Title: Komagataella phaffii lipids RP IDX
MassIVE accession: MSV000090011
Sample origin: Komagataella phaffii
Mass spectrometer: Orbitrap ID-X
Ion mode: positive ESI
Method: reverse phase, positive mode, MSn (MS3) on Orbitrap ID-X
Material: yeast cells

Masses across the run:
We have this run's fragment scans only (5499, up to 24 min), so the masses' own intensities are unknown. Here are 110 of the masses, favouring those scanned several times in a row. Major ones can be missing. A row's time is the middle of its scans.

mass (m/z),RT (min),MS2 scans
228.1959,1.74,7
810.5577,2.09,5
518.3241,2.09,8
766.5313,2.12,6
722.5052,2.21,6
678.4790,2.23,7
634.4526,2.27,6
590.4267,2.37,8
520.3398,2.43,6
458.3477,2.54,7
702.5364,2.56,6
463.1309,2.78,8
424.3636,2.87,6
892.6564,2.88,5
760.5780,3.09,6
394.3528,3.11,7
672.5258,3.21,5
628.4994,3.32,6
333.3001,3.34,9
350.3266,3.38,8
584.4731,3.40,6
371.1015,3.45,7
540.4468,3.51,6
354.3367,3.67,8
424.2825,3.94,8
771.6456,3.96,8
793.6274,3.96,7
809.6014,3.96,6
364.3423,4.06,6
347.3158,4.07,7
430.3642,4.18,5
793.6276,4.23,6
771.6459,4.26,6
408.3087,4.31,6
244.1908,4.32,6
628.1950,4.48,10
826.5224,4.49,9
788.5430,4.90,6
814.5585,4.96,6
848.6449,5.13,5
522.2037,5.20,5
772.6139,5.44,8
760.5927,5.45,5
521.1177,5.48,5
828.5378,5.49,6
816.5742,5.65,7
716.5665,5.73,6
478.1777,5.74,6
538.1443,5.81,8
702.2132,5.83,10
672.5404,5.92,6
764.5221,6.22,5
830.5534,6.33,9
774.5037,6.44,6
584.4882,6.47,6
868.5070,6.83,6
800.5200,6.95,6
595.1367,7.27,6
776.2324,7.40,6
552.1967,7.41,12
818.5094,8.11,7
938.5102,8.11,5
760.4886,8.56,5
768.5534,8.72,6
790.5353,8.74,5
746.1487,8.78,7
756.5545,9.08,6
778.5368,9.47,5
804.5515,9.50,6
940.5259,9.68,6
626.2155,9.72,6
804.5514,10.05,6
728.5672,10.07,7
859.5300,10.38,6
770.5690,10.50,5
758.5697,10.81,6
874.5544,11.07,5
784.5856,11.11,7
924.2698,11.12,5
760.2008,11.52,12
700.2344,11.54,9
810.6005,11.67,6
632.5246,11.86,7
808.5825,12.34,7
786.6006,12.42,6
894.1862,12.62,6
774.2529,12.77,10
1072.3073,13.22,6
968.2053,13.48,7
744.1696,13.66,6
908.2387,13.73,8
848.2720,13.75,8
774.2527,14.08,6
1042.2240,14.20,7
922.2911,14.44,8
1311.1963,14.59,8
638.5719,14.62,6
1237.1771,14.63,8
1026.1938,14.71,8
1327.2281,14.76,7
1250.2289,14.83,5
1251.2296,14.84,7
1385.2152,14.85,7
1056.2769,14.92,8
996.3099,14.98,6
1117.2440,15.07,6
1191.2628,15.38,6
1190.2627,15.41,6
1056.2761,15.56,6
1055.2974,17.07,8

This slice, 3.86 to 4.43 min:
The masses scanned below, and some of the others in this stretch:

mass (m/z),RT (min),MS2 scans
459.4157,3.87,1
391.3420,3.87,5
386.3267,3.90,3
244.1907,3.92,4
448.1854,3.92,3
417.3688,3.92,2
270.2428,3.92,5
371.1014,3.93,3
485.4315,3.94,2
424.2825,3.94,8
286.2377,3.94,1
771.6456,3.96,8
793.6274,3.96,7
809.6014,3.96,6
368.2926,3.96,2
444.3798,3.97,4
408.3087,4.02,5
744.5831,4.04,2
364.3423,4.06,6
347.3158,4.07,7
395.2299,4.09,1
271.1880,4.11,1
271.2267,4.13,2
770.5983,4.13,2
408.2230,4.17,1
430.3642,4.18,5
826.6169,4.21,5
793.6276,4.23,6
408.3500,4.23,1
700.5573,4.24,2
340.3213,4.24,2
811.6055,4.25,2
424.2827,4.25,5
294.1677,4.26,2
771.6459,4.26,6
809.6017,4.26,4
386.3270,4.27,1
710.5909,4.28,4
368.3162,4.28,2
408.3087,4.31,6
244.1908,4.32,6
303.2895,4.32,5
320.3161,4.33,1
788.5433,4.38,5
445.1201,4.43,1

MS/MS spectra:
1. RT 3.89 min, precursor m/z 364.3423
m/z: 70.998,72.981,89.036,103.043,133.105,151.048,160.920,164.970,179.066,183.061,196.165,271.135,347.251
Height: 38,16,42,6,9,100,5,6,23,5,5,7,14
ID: Ion formula C20H46NO4+; adduct and structure open. A better scan would help confirm this. Some main peaks are unassigned, so the spectrum may be mixed.

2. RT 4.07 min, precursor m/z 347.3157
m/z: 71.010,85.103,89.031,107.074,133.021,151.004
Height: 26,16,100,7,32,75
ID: Ion formula C20H43O4+; adduct and structure open. A better scan would help confirm this. Some main peaks are unassigned, so the spectrum may be mixed.

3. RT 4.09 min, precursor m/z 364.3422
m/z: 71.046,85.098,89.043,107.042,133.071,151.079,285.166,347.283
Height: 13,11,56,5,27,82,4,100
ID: Ion formula C20H46NO4+; adduct and structure open. A better scan would help confirm this. Some main peaks are unassigned, so the spectrum may be mixed.

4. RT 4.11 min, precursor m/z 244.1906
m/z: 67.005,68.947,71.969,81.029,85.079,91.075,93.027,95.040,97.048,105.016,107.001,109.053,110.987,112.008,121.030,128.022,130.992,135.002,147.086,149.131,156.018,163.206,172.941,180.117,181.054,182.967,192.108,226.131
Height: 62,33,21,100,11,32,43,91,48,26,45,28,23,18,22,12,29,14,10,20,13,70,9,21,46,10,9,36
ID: Ion formula C13H26NO3+; adduct and structure open. A better scan would help confirm this. Some main peaks are unassigned, so the spectrum may be mixed.

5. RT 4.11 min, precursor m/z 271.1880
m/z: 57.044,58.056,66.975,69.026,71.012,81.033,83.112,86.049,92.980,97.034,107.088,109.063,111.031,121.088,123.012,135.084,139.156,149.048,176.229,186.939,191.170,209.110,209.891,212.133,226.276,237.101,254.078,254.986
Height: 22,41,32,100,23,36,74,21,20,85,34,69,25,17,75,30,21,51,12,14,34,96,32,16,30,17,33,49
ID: Ion formula C13H28NaO4+; adduct and structure open. This ion alone may not settle the call. Some main peaks are unassigned, so the spectrum may be mixed.

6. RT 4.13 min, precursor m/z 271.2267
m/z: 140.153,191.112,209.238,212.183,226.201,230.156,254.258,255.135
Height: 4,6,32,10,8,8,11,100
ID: Ion formula C16H31O3+; adduct and structure open. A better scan would help confirm this. Some main peaks are unassigned, so the spectrum may be mixed.

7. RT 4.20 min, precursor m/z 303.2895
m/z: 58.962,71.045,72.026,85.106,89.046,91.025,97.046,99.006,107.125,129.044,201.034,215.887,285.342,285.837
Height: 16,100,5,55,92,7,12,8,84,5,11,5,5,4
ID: Ion formula C18H39O3+; adduct and structure open. A better scan would help confirm this. Some main peaks are unassigned, so the spectrum may be mixed.

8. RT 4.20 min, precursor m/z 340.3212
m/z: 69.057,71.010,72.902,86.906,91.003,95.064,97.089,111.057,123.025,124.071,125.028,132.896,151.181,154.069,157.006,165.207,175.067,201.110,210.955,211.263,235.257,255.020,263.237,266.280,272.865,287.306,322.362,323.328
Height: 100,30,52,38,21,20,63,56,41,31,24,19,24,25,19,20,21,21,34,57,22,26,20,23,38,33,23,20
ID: Tentative composition C21H42NO2+.

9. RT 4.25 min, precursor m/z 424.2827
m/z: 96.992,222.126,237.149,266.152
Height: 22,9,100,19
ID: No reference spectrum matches. Ranked ion formulas (unconfirmed): C20H43NO6P+, score 0.35.

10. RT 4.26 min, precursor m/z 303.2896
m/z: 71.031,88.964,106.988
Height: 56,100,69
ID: Ion formula C18H39O3+; adduct and structure open. A better scan would help confirm this. Some main peaks are unassigned, so the spectrum may be mixed.

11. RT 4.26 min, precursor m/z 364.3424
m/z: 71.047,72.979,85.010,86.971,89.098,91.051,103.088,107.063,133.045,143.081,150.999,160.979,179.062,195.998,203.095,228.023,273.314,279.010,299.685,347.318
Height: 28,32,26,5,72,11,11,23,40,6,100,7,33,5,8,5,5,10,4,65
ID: Ion formula C20H46NO4+; adduct and structure open. A better scan would help confirm this. Some main peaks are unassigned, so the spectrum may be mixed.

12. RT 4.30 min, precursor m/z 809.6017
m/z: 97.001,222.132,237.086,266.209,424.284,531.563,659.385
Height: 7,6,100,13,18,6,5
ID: A weak lead: PS 36:0, C42H82NO10P, [M+NH4]+.
Annotated peaks: m/z 237.086 C11H13N2O4+; m/z 424.284 C27H38NO3+

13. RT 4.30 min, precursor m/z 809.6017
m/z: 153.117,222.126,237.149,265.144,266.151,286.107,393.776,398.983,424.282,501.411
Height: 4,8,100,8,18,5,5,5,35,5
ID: A weak lead: PS 36:0, C42H82NO10P, [M+NH4]+.
Annotated peaks: m/z 222.126 C9H21NO3P+; m/z 237.149 C14H21O3+; m/z 265.144 C15H21O4+; m/z 266.151 C11H25NO4P+; m/z 286.107 C16H16NO4+; m/z 424.282 C20H43NO6P+

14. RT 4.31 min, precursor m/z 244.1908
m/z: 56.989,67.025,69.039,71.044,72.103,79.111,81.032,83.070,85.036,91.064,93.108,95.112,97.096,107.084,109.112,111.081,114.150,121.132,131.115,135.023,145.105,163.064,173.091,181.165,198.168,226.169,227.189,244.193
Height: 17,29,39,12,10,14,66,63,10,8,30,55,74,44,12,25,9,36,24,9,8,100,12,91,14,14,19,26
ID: Ion formula C13H26NO3+; adduct and structure open. A better scan would help confirm this. Some main peaks are unassigned, so the spectrum may be mixed.

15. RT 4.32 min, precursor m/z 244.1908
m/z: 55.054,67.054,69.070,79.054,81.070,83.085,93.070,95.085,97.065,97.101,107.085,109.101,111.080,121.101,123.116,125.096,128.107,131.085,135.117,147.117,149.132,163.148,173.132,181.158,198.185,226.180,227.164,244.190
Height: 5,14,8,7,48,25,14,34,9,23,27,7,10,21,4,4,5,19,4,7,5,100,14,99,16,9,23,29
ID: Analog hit: Brassylic acid | O=C(O)CCCCCCCCCCCC(=O)O | [M+H]+ | delta -0.9840 | +HN -O. That gives C13H25NO3 ([M+H]+). Probably O replaced by NH (such as acid to amide); the site is not known. The formula is firmer than the structure.
Annotated peaks: m/z 55.054 C4H7+ loss of C9H19NO3; m/z 67.054 C5H7+ loss of C8H19NO3; m/z 69.070 C5H9+ loss of C8H17NO3; m/z 79.054 C6H7+; m/z 81.070 C6H9+ loss of C7H17NO3; m/z 83.085 C6H11+ loss of C7H15NO3; m/z 93.070 C7H9+; m/z 95.085 C7H11+ loss of C6H15NO3; m/z 97.065 C6H9O+ loss of C7H17NO2; m/z 97.101 C7H13+ loss of C6H13NO3; m/z 107.085 C8H11+; m/z 109.101 C8H13+ loss of C5H13NO3; m/z 111.080 C7H11O+ loss of C6H15NO2; m/z 121.101 C9H13+; m/z 123.116 C9H15+ loss of C4H11NO3; m/z 125.096 C8H13O+ loss of C5H13NO2; m/z 128.107 C7H14NO+ loss of C6H12O2; m/z 131.085 C10H11+; m/z 135.117 C10H15+; m/z 147.117 C11H15+; m/z 149.132 C11H17+; m/z 163.148 C12H19+; m/z 173.132 C13H17+; m/z 181.158 C12H21O+ loss of CH5NO2; m/z 198.185 C12H24NO+ loss of CH2O2; m/z 226.180 C13H24NO2+ loss of H2O; m/z 227.164 C13H23O3+ loss of NH3; m/z 244.190 C13H26NO3+ (precursor)

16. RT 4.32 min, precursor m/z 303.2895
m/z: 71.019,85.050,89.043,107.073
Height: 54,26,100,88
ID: Ion formula C18H39O3+; adduct and structure open. A better scan would help confirm this. Some main peaks are unassigned, so the spectrum may be mixed.

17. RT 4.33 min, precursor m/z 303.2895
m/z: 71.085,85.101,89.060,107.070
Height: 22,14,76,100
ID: [M+H]+ of C18H38O3; a weak lead is 2-(2-tetradecoxyethoxy)ethanol, CCCCCCCCCCCCCCOCCOCCO or something close to it.
Annotated peaks: m/z 71.085 C5H11+; m/z 85.101 C6H13+; m/z 107.070 C4H11O3+ loss of C14H28

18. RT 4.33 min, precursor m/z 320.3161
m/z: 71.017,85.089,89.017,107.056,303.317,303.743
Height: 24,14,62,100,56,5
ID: Ion formula C18H42NO3+; adduct and structure open. A better scan would help confirm this. Some main peaks are unassigned, so the spectrum may be mixed.

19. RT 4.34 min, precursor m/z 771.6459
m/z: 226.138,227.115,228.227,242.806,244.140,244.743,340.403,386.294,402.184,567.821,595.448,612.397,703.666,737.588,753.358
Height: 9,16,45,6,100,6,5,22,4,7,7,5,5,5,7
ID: Tentative composition C44H87N2O8+.

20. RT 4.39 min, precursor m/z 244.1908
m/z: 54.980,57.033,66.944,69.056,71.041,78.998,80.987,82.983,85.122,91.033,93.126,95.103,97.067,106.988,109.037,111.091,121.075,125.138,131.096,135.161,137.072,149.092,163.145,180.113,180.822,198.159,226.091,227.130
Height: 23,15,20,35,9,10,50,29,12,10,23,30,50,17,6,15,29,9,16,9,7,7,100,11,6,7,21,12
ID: Ion formula C13H26NO3+; adduct and structure open. A better scan would help confirm this. Some main peaks are unassigned, so the spectrum may be mixed.

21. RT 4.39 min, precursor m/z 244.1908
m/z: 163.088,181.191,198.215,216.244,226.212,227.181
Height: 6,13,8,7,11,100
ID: Ion formula C13H26NO3+; adduct and structure open. A better scan would help confirm this. Some main peaks are unassigned, so the spectrum may be mixed.

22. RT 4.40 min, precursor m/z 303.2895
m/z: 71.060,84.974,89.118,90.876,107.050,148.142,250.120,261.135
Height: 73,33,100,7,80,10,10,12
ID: Ion formula C18H39O3+; adduct and structure open. A better scan would help confirm this.

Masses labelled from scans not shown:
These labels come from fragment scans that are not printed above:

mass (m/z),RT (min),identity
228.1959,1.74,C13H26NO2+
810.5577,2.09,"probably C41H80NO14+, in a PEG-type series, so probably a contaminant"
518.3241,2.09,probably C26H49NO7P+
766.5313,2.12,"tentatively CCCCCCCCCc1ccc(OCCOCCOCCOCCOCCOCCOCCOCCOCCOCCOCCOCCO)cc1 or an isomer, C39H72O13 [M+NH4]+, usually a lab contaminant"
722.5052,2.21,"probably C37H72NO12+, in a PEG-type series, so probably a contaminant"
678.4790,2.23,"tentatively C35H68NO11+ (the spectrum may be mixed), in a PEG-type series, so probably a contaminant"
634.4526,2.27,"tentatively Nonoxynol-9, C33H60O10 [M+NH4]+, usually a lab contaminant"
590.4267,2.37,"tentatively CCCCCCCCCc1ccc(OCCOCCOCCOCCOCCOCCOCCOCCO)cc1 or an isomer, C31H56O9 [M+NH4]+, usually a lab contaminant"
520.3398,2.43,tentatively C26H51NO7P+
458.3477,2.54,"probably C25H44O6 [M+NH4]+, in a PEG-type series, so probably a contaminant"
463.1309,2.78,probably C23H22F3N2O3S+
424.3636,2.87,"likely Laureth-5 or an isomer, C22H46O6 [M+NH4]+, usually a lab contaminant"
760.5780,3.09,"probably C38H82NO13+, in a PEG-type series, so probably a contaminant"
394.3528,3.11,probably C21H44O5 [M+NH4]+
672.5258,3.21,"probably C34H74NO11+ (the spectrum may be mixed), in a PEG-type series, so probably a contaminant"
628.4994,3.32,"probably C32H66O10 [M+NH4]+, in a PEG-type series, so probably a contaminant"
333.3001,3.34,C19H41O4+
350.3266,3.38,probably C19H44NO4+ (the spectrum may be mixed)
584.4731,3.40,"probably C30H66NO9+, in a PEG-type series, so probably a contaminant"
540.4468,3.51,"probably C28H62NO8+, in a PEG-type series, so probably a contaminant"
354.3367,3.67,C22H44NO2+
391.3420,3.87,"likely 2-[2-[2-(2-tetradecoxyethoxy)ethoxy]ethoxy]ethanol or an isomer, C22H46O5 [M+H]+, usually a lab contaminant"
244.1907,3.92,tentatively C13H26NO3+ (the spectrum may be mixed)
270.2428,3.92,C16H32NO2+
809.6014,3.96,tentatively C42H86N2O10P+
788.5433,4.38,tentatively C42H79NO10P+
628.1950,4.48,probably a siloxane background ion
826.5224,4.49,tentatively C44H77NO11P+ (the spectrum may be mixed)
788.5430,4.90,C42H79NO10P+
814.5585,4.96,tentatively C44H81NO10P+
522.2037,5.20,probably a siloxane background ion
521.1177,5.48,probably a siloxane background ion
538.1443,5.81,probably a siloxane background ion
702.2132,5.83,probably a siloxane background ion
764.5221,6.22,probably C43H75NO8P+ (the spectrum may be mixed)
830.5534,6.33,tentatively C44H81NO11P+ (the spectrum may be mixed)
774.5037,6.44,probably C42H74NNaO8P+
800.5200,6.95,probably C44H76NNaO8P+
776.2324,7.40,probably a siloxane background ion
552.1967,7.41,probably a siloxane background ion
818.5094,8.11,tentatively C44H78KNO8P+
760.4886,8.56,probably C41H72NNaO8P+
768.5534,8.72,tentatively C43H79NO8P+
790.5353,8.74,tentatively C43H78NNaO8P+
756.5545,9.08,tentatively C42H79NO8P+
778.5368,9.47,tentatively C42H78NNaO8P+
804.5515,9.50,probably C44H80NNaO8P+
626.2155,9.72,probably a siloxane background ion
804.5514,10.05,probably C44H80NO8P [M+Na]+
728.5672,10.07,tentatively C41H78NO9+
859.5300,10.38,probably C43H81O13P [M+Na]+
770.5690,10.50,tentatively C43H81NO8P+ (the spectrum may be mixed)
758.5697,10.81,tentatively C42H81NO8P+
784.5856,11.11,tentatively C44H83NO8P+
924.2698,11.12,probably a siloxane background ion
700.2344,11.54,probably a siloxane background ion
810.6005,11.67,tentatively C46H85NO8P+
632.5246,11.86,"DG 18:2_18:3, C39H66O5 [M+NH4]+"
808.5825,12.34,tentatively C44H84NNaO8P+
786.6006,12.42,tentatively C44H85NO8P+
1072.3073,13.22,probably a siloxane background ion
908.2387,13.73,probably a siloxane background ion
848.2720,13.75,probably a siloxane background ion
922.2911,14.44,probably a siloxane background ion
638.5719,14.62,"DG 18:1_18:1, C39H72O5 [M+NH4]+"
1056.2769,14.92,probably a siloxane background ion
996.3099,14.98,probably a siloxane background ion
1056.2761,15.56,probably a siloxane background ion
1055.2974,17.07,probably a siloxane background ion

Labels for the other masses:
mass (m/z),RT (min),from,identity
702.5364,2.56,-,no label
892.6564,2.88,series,"probably an ethoxylated polymer, in a series 44.026 Da apart in neutral mass"
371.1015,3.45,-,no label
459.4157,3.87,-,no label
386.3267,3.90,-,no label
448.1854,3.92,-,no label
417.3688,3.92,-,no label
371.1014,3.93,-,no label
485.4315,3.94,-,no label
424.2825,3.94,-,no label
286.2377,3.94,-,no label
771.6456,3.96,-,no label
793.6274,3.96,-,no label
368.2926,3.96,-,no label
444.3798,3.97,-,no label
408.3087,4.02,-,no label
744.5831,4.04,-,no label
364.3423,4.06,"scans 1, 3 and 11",probably C20H46NO4+ (the spectrum may be mixed)
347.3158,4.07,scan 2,probably C20H43O4+ (the spectrum may be mixed)
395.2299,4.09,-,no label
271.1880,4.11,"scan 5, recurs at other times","probably C13H28NaO4+ (the spectrum may be mixed) (perhaps background, or a peak's tail)"
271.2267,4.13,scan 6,probably C16H31O3+ (the spectrum may be mixed)
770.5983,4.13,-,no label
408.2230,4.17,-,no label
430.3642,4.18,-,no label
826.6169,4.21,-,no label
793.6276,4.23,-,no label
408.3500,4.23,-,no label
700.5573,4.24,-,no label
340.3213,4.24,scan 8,tentatively C21H42NO2+
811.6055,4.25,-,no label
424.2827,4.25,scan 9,no label
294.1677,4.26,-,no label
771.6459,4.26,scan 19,tentatively C44H87N2O8+
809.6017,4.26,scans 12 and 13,"tentatively PS 36:0, C42H82NO10P [M+NH4]+"
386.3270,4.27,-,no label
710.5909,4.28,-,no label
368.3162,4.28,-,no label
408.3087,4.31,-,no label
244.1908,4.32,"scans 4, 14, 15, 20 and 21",probably C13H25NO3 [M+H]+
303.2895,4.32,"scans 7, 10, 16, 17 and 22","tentatively 2-(2-tetradecoxyethoxy)ethanol or an isomer, C18H38O3 [M+H]+, usually a lab contaminant"
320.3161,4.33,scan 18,probably C18H42NO3+ (the spectrum may be mixed)
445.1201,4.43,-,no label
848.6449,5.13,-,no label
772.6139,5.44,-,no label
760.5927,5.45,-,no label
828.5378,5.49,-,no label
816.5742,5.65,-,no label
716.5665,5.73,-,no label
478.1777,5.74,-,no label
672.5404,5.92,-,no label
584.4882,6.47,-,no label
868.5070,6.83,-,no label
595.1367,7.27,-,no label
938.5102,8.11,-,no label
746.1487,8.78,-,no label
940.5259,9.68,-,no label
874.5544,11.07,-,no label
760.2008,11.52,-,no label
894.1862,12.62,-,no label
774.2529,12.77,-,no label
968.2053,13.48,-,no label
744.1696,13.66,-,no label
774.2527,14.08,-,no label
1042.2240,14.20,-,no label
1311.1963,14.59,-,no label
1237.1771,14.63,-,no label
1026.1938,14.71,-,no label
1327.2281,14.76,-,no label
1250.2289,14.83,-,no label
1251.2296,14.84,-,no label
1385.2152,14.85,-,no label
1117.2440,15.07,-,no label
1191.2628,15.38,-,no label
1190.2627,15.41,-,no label